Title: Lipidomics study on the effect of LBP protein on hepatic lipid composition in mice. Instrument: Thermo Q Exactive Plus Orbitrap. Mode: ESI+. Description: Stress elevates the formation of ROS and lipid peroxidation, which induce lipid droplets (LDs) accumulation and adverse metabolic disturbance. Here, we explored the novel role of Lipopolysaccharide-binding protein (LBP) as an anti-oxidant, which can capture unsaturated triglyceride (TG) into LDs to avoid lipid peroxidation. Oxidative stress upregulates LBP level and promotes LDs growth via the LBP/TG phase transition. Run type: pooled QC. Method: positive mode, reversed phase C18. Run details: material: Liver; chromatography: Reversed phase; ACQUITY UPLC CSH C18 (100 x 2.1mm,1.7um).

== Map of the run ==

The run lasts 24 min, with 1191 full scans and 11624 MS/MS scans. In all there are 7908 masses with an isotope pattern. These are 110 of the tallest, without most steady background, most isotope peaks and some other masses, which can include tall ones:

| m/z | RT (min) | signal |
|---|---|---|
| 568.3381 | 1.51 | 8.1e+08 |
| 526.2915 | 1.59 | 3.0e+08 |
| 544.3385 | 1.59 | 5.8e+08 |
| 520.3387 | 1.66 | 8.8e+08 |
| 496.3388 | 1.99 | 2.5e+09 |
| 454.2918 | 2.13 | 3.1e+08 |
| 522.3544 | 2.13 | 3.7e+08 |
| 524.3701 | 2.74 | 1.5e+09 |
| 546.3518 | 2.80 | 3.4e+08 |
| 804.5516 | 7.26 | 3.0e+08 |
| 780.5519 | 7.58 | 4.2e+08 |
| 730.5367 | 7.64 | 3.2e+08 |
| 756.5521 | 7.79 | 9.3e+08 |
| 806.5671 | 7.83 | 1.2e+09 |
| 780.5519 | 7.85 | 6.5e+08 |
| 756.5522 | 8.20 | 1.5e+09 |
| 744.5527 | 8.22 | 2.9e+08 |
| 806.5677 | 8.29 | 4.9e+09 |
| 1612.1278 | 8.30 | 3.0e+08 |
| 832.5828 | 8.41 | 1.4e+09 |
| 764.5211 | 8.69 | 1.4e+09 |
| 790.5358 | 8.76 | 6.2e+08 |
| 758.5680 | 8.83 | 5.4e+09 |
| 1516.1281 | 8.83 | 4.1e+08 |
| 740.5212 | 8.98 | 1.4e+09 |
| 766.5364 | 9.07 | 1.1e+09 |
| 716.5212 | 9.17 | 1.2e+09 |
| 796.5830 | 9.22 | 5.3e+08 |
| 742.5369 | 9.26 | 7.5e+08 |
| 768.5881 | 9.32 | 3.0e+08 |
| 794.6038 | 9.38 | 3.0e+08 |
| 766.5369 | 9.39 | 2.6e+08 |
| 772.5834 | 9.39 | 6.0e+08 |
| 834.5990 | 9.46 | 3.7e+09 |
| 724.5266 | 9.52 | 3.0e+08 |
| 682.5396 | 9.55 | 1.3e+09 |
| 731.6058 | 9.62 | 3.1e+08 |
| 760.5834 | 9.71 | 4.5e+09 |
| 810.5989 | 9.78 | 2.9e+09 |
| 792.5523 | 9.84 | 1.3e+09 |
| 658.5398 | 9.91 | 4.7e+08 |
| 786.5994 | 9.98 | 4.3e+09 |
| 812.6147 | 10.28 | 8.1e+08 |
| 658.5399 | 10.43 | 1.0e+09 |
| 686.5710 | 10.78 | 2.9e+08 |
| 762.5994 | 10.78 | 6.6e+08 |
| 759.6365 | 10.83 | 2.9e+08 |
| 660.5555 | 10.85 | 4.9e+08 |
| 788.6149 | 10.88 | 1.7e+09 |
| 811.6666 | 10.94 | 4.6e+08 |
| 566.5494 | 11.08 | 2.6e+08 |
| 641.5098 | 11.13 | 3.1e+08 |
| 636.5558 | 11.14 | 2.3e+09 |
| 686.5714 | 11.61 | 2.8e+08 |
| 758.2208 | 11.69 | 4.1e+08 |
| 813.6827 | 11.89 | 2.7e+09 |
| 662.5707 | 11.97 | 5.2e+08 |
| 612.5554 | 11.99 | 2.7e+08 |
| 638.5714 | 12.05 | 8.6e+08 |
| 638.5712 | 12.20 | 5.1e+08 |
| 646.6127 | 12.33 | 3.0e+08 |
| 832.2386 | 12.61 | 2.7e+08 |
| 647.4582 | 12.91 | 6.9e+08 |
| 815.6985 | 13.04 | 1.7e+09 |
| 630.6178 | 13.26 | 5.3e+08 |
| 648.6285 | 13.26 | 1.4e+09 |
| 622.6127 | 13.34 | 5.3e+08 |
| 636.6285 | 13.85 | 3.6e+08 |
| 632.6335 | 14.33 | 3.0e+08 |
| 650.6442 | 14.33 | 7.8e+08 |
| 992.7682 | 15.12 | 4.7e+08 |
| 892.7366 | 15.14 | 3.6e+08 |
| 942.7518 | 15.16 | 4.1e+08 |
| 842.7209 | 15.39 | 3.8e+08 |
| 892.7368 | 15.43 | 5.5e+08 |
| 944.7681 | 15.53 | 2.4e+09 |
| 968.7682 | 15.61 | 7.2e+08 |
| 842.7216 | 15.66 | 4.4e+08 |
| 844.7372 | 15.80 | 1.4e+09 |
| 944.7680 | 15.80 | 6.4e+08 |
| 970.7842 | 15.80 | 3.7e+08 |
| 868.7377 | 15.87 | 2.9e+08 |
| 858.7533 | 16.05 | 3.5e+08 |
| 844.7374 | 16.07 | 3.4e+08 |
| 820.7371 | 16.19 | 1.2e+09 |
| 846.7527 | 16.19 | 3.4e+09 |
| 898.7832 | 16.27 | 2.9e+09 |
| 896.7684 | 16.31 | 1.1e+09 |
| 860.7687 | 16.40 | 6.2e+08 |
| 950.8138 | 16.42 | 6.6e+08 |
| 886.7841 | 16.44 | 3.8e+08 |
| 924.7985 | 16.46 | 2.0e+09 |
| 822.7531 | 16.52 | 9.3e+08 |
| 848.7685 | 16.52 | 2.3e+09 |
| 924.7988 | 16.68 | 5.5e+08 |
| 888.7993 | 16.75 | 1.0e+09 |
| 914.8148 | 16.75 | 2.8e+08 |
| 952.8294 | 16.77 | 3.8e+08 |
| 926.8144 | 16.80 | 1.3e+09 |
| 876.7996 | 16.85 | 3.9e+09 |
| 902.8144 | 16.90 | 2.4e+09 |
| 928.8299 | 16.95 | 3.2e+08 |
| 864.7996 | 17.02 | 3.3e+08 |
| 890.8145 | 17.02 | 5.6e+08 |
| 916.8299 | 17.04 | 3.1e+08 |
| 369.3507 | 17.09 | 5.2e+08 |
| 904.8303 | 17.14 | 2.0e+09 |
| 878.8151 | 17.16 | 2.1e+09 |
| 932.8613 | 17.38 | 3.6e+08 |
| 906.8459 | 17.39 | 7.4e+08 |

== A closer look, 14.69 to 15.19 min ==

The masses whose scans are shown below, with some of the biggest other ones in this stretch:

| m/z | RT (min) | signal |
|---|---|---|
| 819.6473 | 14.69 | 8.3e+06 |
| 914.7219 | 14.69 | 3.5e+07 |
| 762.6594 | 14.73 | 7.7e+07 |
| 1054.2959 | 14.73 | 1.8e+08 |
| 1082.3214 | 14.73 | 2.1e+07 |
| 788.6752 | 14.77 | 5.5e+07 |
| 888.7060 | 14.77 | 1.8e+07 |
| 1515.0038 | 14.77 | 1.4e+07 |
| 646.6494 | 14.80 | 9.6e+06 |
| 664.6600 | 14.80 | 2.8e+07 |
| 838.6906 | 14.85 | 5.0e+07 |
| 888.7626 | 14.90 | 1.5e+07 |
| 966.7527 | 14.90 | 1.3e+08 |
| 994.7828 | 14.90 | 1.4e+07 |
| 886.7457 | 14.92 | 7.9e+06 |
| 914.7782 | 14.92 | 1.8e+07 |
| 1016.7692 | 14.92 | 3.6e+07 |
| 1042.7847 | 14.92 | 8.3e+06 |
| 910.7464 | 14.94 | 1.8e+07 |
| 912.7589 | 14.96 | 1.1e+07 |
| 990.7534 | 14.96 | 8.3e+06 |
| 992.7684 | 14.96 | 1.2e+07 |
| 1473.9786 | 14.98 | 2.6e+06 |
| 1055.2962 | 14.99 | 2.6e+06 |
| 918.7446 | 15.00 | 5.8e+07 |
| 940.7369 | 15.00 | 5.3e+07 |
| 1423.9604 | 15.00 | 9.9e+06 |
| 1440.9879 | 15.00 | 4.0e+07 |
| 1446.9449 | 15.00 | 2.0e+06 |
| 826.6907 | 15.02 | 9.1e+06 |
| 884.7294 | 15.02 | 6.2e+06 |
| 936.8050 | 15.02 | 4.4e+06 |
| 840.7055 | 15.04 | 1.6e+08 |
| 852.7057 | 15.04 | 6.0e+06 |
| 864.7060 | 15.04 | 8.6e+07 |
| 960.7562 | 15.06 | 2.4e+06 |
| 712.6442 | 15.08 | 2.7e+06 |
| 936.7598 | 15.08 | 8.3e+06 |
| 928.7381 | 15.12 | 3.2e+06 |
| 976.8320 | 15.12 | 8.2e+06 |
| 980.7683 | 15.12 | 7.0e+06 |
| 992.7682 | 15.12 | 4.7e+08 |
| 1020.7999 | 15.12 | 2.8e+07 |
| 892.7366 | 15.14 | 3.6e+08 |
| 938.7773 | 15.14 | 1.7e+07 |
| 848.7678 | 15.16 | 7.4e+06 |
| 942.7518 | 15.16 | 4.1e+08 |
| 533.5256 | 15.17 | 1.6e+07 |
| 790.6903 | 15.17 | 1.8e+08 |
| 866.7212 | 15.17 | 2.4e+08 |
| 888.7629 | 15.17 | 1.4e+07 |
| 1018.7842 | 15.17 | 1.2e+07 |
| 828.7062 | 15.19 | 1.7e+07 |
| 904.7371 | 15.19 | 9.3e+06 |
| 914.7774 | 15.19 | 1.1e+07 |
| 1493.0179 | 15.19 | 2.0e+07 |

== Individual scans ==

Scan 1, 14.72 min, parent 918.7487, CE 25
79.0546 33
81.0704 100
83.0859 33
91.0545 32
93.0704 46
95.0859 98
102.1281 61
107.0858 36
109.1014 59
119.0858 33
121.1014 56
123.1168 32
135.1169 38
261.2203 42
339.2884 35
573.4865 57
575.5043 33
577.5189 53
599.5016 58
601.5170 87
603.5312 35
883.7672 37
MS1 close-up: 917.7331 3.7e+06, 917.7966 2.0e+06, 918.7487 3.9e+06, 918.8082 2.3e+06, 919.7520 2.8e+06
Tentative composition C59H100NO6+. This scan alone may not settle the call.
Peak assignments: 577.5189: C37H69O4+; 575.5043: C37H67O4+; 573.4865: C37H65O4+; 135.1169: C10H15+; 123.1168: C9H15+; 121.1014: C9H13+; 119.0858: C9H11+; 109.1014: C8H13+; 107.0858: C8H11+; 95.0859: C7H11+; 93.0704: C7H9+; 91.0545: C7H7+; 83.0859: C6H11+; 81.0704: C6H9+; 79.0546: C6H7+

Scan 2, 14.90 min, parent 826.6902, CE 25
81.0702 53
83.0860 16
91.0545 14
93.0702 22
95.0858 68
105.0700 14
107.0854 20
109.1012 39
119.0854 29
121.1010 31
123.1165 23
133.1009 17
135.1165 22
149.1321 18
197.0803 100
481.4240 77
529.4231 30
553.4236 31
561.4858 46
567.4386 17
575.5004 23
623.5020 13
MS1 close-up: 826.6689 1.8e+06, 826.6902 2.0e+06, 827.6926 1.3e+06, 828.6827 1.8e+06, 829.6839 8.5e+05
Lipid: TG 49:6 (C52H88O6, [M+NH4]+).
Peak assignments: 623.5020: C41H67O4+; 197.0803: C10H13O4+; 149.1321: C11H17+; 135.1165: C10H15+; 133.1009: C10H13+; 123.1165: C9H15+; 121.1010: C9H13+; 119.0854: C9H11+; 109.1012: C8H13+; 107.0854: C8H11+; 105.0700: C8H9+; 95.0858: C7H11+; 93.0702: C7H9+; 91.0545: C7H7+; 83.0860: C6H11+; 81.0702: C6H9+

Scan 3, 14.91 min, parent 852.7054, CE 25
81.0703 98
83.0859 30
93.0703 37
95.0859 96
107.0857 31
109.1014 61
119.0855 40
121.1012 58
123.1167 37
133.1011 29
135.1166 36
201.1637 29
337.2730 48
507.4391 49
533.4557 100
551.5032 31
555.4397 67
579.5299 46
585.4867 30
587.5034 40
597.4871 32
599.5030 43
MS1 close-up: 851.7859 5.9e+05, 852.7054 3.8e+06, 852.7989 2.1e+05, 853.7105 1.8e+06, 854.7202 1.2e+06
Lipid: TG 51:7 (C54H90O6, [M+NH4]+). Sum composition; the individual chains are not resolved.
Peak assignments: 599.5030: C39H67O4+; 597.4871: C39H65O4+; 587.5034: C38H67O4+; 585.4867: C38H65O4+; 555.4397: C36H59O4+; 551.5032: C35H67O4+; 533.4557: C34H61O4+; 337.2730: C21H37O3+; 201.1637: C15H21+; 135.1166: C10H15+; 133.1011: C10H13+; 123.1167: C9H15+; 121.1012: C9H13+; 119.0855: C9H11+; 109.1014: C8H13+; 107.0857: C8H11+; 95.0859: C7H11+; 93.0703: C7H9+; 83.0859: C6H11+; 81.0703: C6H9+

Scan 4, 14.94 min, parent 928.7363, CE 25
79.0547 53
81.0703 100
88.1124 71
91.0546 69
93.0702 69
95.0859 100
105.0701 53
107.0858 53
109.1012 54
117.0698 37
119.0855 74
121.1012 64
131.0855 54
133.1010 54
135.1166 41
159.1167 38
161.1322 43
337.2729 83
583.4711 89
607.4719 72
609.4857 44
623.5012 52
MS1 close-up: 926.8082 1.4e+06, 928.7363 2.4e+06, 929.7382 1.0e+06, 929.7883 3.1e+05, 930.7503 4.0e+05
Ion formula C60H98NO6+; adduct and structure open. Class: Glycerolipids.
Peak assignments: 607.4719: C40H63O4+; 583.4711: C38H63O4+; 161.1322: C12H17+; 159.1167: C12H15+; 135.1166: C10H15+; 133.1010: C10H13+; 131.0855: C10H11+; 121.1012: C9H13+; 119.0855: C9H11+; 117.0698: C9H9+; 109.1012: C8H13+; 107.0858: C8H11+; 105.0701: C8H9+; 95.0859: C7H11+; 93.0702: C7H9+; 91.0546: C7H7+; 81.0703: C6H9+; 79.0547: C6H7+

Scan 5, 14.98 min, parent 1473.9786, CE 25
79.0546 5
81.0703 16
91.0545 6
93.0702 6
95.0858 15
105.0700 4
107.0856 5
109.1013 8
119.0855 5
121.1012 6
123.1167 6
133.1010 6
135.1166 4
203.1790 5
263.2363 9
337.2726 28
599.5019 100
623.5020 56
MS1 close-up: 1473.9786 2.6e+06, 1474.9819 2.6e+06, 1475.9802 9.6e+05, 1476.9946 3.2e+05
Ion formula C83H143O17P2+; adduct and structure open. Much of the strong signal is not assigned to this ion.

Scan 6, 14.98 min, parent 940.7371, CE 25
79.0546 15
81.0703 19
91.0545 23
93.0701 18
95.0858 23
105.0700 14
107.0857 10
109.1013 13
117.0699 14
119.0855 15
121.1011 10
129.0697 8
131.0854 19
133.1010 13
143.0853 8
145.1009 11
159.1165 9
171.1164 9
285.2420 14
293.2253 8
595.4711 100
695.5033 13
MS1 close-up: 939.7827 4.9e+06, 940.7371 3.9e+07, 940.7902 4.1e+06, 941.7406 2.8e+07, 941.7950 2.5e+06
Lipid: TG 58:12 (C61H94O6, [M+NH4]+).
Peak assignments: 695.5033: C47H67O4+; 595.4711: C39H63O4+; 285.2420: C17H33O3+; 171.1164: C13H15+; 159.1165: C12H15+; 145.1009: C11H13+; 143.0853: C11H11+; 133.1010: C10H13+; 131.0854: C10H11+; 129.0697: C10H9+; 121.1011: C9H13+; 119.0855: C9H11+; 117.0699: C9H9+; 109.1013: C8H13+; 107.0857: C8H11+; 105.0700: C8H9+; 95.0858: C7H11+; 93.0701: C7H9+; 91.0545: C7H7+; 81.0703: C6H9+; 79.0546: C6H7+

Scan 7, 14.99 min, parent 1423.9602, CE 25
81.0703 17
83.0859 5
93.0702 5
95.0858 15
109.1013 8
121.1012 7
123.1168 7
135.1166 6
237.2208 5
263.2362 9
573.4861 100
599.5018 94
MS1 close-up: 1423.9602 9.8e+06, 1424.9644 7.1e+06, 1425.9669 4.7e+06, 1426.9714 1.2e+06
Ion formula C79H141O17P2+; adduct and structure open. Much of the strong signal is not assigned to this ion.

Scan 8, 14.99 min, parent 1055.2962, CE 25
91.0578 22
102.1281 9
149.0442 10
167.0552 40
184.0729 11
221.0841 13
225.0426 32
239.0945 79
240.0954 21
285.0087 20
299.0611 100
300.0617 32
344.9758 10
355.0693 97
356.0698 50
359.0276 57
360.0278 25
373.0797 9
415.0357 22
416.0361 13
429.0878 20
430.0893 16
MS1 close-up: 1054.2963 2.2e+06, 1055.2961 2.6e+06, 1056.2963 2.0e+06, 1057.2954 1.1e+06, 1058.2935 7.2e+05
Likely siloxane background ion.

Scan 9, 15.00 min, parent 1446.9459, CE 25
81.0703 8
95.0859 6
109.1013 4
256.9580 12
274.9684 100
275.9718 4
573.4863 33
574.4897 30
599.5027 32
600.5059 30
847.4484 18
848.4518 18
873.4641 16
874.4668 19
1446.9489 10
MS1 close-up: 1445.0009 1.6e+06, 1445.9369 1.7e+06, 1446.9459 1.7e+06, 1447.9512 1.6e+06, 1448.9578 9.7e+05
Tentative composition C79H140NaO17P2+. The selected precursor is its M+1 isotope peak.

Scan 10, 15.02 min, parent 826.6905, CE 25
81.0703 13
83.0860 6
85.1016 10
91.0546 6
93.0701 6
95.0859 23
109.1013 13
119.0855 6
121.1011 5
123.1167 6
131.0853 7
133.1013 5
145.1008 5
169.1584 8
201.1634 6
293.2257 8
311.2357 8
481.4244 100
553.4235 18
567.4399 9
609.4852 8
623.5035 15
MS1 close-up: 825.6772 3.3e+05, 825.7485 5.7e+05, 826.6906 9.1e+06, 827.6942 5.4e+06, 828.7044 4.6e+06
triacylglycerol; TG 49:6; C52H88O6; [M+NH4]+.
Peak assignments: 623.5035: C41H67O4+; 567.4399: C37H59O4+; 481.4244: C30H57O4+; 293.2257: C22H29+; 201.1634: C15H21+; 169.1584: C11H21O+; 145.1008: C11H13+; 133.1013: C10H13+; 131.0853: C10H11+; 123.1167: C9H15+; 121.1011: C9H13+; 119.0855: C9H11+; 109.1013: C8H13+; 95.0859: C7H11+; 93.0701: C7H9+; 91.0546: C7H7+; 85.1016: C6H13+; 83.0860: C6H11+; 81.0703: C6H9+

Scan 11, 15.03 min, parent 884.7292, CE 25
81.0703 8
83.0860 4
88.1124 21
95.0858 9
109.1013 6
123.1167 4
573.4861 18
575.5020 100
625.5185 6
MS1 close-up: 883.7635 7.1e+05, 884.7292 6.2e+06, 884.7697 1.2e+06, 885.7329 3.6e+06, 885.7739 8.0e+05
Ion formula C53H99NNaO7+; adduct and structure open. Another ion of the same compound would help confirm this.
Peak assignments: 625.5185: C39H70NaO4+; 575.5020: C35H68NaO4+; 573.4861: C35H66NaO4+; 123.1167: C9H15+; 109.1013: C8H13+; 95.0858: C7H11+; 88.1124: C5H14N+; 83.0860: C6H11+; 81.0703: C6H9+

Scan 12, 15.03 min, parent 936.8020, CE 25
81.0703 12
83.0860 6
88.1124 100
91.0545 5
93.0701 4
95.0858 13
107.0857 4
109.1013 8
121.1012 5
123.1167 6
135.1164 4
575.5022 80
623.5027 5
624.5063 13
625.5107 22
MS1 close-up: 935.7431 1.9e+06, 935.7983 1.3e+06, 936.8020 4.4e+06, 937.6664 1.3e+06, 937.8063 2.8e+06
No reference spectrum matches. No formula scored well. Low-mass fragments fit 123.1167 C9H15+, 109.1013 C8H13+, 95.0858 C7H11+, 88.1124 C5H14N+, 83.0860 C6H11+, 81.0703 C6H9+.

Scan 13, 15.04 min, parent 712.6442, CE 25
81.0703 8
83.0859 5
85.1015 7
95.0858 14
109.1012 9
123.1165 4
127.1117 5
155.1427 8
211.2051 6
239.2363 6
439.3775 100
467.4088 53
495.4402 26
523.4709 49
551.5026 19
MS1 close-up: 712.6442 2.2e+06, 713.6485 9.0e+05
Level 3: TG 40:0 | C43H82O6 | [M+NH4]+.
Peak assignments: 551.5026: C35H67O4+ (loss of C8H19NO2); 523.4709: C33H63O4+ (loss of C10H23NO2); 495.4402: C31H59O4+; 467.4088: C29H55O4+; 439.3775: C27H51O4+; 155.1427: C10H19O+; 127.1117: C8H15O+; 123.1165: C9H15+; 109.1012: C8H13+; 95.0858: C7H11+; 85.1015: C6H13+; 83.0859: C6H11+; 81.0703: C6H9+

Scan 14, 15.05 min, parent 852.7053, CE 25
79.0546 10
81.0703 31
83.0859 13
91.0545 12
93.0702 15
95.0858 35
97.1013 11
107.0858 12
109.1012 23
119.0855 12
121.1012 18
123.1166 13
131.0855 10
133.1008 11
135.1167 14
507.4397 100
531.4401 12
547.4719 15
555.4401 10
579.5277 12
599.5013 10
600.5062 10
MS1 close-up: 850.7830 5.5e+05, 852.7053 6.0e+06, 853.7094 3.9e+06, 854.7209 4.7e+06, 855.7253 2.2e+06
Ion C54H94NO6+, likely [M+NH4]+ of C54H90O6; structure open. Class: Glycerolipids.
Peak assignments: 555.4401: C36H59O4+; 547.4719: C35H63O4+; 531.4401: C34H59O4+; 507.4397: C32H59O4+; 135.1167: C10H15+; 133.1008: C10H13+; 131.0855: C10H11+; 123.1166: C9H15+; 121.1012: C9H13+; 119.0855: C9H11+; 109.1012: C8H13+; 107.0858: C8H11+; 97.1013: C7H13+; 95.0858: C7H11+; 93.0702: C7H9+; 91.0545: C7H7+; 83.0859: C6H11+; 81.0703: C6H9+; 79.0546: C6H7+

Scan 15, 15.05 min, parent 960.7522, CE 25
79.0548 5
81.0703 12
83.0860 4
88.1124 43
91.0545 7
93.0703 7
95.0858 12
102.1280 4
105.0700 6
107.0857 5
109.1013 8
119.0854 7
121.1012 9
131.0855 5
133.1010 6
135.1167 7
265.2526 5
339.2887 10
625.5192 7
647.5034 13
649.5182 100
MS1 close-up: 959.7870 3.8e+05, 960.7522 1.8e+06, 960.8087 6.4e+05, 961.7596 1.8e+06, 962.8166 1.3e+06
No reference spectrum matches. No formula scored well. Low-mass fragments fit 135.1167 C10H15+, 133.1010 C10H13+, 131.0855 C10H11+, 121.1012 C9H13+, 119.0854 C9H11+, 109.1013 C8H13+, 107.0857 C8H11+, 105.0700 C8H9+, 95.0858 C7H11+, 93.0703 C7H9+, 91.0545 C7H7+, 88.1124 C5H14N+, 81.0703 C6H9+, 79.0548 C6H7+.

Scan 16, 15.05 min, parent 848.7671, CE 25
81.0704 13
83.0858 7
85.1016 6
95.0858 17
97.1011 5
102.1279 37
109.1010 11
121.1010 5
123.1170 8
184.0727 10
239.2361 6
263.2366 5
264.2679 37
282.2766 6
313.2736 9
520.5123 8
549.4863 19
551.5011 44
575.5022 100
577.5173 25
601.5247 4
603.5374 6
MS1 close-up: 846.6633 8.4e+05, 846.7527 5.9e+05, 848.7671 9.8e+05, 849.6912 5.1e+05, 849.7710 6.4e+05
Ion formula C53H102NO6+; adduct and structure open. Class: Glycerolipids.
Peak assignments: 603.5374: C39H71O4+; 575.5022: C37H67O4+; 520.5123: C34H66NO2+; 313.2736: C19H37O3+; 263.2366: C18H31O+; 123.1170: C9H15+; 121.1010: C9H13+; 109.1010: C8H13+; 97.1011: C7H13+; 95.0858: C7H11+; 85.1016: C6H13+; 83.0858: C6H11+; 81.0704: C6H9+

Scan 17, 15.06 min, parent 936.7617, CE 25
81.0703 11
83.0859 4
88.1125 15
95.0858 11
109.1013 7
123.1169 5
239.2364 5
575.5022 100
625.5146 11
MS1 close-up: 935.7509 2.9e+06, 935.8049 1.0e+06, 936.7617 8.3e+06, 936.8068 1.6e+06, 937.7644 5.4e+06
Ion formula C57H103NNaO7+; adduct and structure open. Another ion of the same compound would help confirm this.
Peak assignments: 239.2364: C16H31O+; 123.1169: C9H15+; 109.1013: C8H13+; 95.0858: C7H11+; 88.1125: C5H14N+; 83.0859: C6H11+; 81.0703: C6H9+

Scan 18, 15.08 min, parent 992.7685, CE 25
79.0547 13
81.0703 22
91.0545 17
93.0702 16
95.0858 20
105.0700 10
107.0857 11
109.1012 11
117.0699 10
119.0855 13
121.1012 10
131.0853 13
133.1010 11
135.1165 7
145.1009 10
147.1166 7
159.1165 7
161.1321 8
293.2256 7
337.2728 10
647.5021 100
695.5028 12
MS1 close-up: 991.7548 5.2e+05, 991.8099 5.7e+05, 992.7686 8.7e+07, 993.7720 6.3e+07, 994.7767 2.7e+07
Ion formula C63H103NNaO6+; adduct and structure open. Another ion of the same compound would help confirm this.
Peak assignments: 337.2728: C19H38NaO3+; 161.1321: C12H17+; 159.1165: C12H15+; 147.1166: C11H15+; 145.1009: C11H13+; 135.1165: C10H15+; 133.1010: C10H13+; 131.0853: C10H11+; 121.1012: C9H13+; 119.0855: C9H11+; 117.0699: C9H9+; 109.1012: C8H13+; 107.0857: C8H11+; 105.0700: C8H9+; 95.0858: C7H11+; 93.0702: C7H9+; 91.0545: C7H7+; 81.0703: C6H9+; 79.0547: C6H7+

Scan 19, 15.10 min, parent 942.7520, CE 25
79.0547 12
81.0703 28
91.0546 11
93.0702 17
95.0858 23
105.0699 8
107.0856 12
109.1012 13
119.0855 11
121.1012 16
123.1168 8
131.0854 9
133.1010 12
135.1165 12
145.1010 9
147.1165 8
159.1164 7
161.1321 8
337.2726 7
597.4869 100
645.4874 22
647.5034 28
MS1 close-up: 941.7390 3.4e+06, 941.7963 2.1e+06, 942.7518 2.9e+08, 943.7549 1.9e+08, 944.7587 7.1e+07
triacylglycerol; TG 58:11; C61H96O6; [M+NH4]+. Only the total of carbons and double bonds is known.
Peak assignments: 647.5034: C43H67O4+; 645.4874: C43H65O4+; 597.4869: C39H65O4+; 161.1321: C12H17+; 159.1164: C12H15+; 147.1165: C11H15+; 145.1010: C11H13+; 135.1165: C10H15+; 133.1010: C10H13+; 131.0854: C10H11+; 123.1168: C9H15+; 121.1012: C9H13+; 119.0855: C9H11+; 109.1012: C8H13+; 107.0856: C8H11+; 105.0699: C8H9+; 95.0858: C7H11+; 93.0702: C7H9+; 91.0546: C7H7+; 81.0703: C6H9+; 79.0547: C6H7+

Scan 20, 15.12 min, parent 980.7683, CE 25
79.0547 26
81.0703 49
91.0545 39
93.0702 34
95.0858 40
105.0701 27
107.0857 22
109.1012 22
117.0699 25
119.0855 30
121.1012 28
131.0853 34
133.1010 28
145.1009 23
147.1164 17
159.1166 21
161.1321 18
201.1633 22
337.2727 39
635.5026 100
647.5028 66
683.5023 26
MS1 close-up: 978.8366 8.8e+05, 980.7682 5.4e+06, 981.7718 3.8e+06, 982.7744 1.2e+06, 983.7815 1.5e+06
Lipid: TG 61:13 (C64H98O6, [M+NH4]+).
Peak assignments: 683.5023: C46H67O4+; 647.5028: C43H67O4+; 635.5026: C42H67O4+; 201.1633: C15H21+; 161.1321: C12H17+; 159.1166: C12H15+; 147.1164: C11H15+; 145.1009: C11H13+; 133.1010: C10H13+; 131.0853: C10H11+; 121.1012: C9H13+; 119.0855: C9H11+; 117.0699: C9H9+; 109.1012: C8H13+; 107.0857: C8H11+; 105.0701: C8H9+; 95.0858: C7H11+; 93.0702: C7H9+; 91.0545: C7H7+; 81.0703: C6H9+; 79.0547: C6H7+

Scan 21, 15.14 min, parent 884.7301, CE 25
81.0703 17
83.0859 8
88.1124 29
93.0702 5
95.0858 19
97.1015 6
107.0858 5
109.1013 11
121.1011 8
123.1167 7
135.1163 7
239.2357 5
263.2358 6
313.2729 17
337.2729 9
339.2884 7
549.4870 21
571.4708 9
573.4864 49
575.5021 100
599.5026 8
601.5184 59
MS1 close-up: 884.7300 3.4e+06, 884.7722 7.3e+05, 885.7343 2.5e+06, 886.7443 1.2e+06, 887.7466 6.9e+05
Ion formula C53H99NNaO7+; adduct and structure open. Another ion of the same compound would help confirm this.
Peak assignments: 573.4864: C35H66NaO4+; 339.2884: C19H40NaO3+; 337.2729: C19H38NaO3+; 263.2358: C16H32NaO+; 135.1163: C10H15+; 123.1167: C9H15+; 121.1011: C9H13+; 109.1013: C8H13+; 107.0858: C8H11+; 97.1015: C7H13+; 95.0858: C7H11+; 93.0702: C7H9+; 88.1124: C5H14N+; 83.0859: C6H11+; 81.0703: C6H9+

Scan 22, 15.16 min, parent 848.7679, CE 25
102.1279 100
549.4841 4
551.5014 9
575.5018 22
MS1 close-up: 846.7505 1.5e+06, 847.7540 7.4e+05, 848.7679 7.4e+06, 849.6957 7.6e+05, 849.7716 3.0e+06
Ion formula C53H102NO6+; adduct and structure open. Class: Glycerolipids.

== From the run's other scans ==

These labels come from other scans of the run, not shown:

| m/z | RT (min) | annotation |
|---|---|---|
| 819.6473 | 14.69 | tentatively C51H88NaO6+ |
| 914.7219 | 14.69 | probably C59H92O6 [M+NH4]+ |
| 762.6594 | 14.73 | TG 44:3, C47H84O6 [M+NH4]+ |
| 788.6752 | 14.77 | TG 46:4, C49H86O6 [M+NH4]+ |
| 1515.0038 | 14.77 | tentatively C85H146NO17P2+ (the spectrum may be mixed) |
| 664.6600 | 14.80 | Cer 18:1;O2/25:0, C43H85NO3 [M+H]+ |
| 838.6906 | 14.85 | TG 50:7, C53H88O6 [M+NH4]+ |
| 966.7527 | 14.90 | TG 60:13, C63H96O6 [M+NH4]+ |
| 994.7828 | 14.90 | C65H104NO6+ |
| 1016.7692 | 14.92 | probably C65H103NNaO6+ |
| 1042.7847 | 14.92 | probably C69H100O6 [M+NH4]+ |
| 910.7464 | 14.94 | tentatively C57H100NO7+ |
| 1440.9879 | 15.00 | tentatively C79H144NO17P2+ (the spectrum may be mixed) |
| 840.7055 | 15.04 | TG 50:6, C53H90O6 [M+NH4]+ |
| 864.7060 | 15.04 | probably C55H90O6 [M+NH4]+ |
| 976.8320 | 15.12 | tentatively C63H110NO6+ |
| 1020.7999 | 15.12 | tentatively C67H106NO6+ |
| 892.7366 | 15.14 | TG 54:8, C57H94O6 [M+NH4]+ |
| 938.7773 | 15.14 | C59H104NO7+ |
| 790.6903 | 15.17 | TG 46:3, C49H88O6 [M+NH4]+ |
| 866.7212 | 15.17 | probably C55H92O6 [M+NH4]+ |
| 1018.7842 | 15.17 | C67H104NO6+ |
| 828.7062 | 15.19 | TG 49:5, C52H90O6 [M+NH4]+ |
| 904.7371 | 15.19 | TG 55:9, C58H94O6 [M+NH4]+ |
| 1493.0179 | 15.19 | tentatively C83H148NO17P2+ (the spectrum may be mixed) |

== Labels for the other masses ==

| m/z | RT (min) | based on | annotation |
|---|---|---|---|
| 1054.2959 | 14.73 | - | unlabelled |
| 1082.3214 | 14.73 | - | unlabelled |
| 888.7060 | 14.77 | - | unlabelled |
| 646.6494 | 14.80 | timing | probably [M+H-H2O]+ of the molecule that gives 664.6600 (Cer 18:1;O2/25:0) |
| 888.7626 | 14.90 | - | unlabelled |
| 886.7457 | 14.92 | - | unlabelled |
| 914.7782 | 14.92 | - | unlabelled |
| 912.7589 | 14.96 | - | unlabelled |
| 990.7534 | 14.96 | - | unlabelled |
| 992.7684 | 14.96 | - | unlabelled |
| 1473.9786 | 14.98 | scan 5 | probably C83H143O17P2+ (the spectrum may be mixed) |
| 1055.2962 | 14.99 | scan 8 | probably a siloxane background ion |
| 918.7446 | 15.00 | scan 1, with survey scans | probably an isotope peak of 916.7369, and not the ion that its scan alone suggests |
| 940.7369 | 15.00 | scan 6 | TG 58:12, C61H94O6 [M+NH4]+ |
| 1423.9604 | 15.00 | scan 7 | probably C79H141O17P2+ (the spectrum may be mixed) |
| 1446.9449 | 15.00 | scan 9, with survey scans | probably an isotope peak of 1445.9392 |
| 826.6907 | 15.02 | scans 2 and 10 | TG 49:6, C52H88O6 [M+NH4]+ |
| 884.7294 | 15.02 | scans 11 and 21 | probably C53H99NNaO7+ |
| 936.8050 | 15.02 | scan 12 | unlabelled |
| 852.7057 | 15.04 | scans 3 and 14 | TG 51:7, C54H90O6 [M+NH4]+ |
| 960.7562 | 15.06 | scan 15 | unlabelled |
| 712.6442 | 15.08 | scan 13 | TG 40:0, C43H82O6 [M+NH4]+ |
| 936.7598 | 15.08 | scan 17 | probably C57H103NNaO7+ |
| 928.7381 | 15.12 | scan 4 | C60H98NO6+ |
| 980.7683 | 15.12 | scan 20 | TG 61:13, C64H98O6 [M+NH4]+ |
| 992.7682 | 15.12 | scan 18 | probably C63H103NNaO6+ |
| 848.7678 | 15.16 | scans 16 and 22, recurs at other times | C53H102NO6+ (perhaps background, or a peak's tail) |
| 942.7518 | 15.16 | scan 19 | TG 58:11, C61H96O6 [M+NH4]+ |
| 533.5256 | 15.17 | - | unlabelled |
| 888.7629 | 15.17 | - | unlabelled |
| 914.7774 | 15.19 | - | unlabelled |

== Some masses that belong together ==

- At 14.80 min, 2 masses probably come from one molecule, Cer 18:1;O2/25:0 (C43H85NO3): 664.6600 [M+H]+ and 646.6494 [M+H-H2O]+.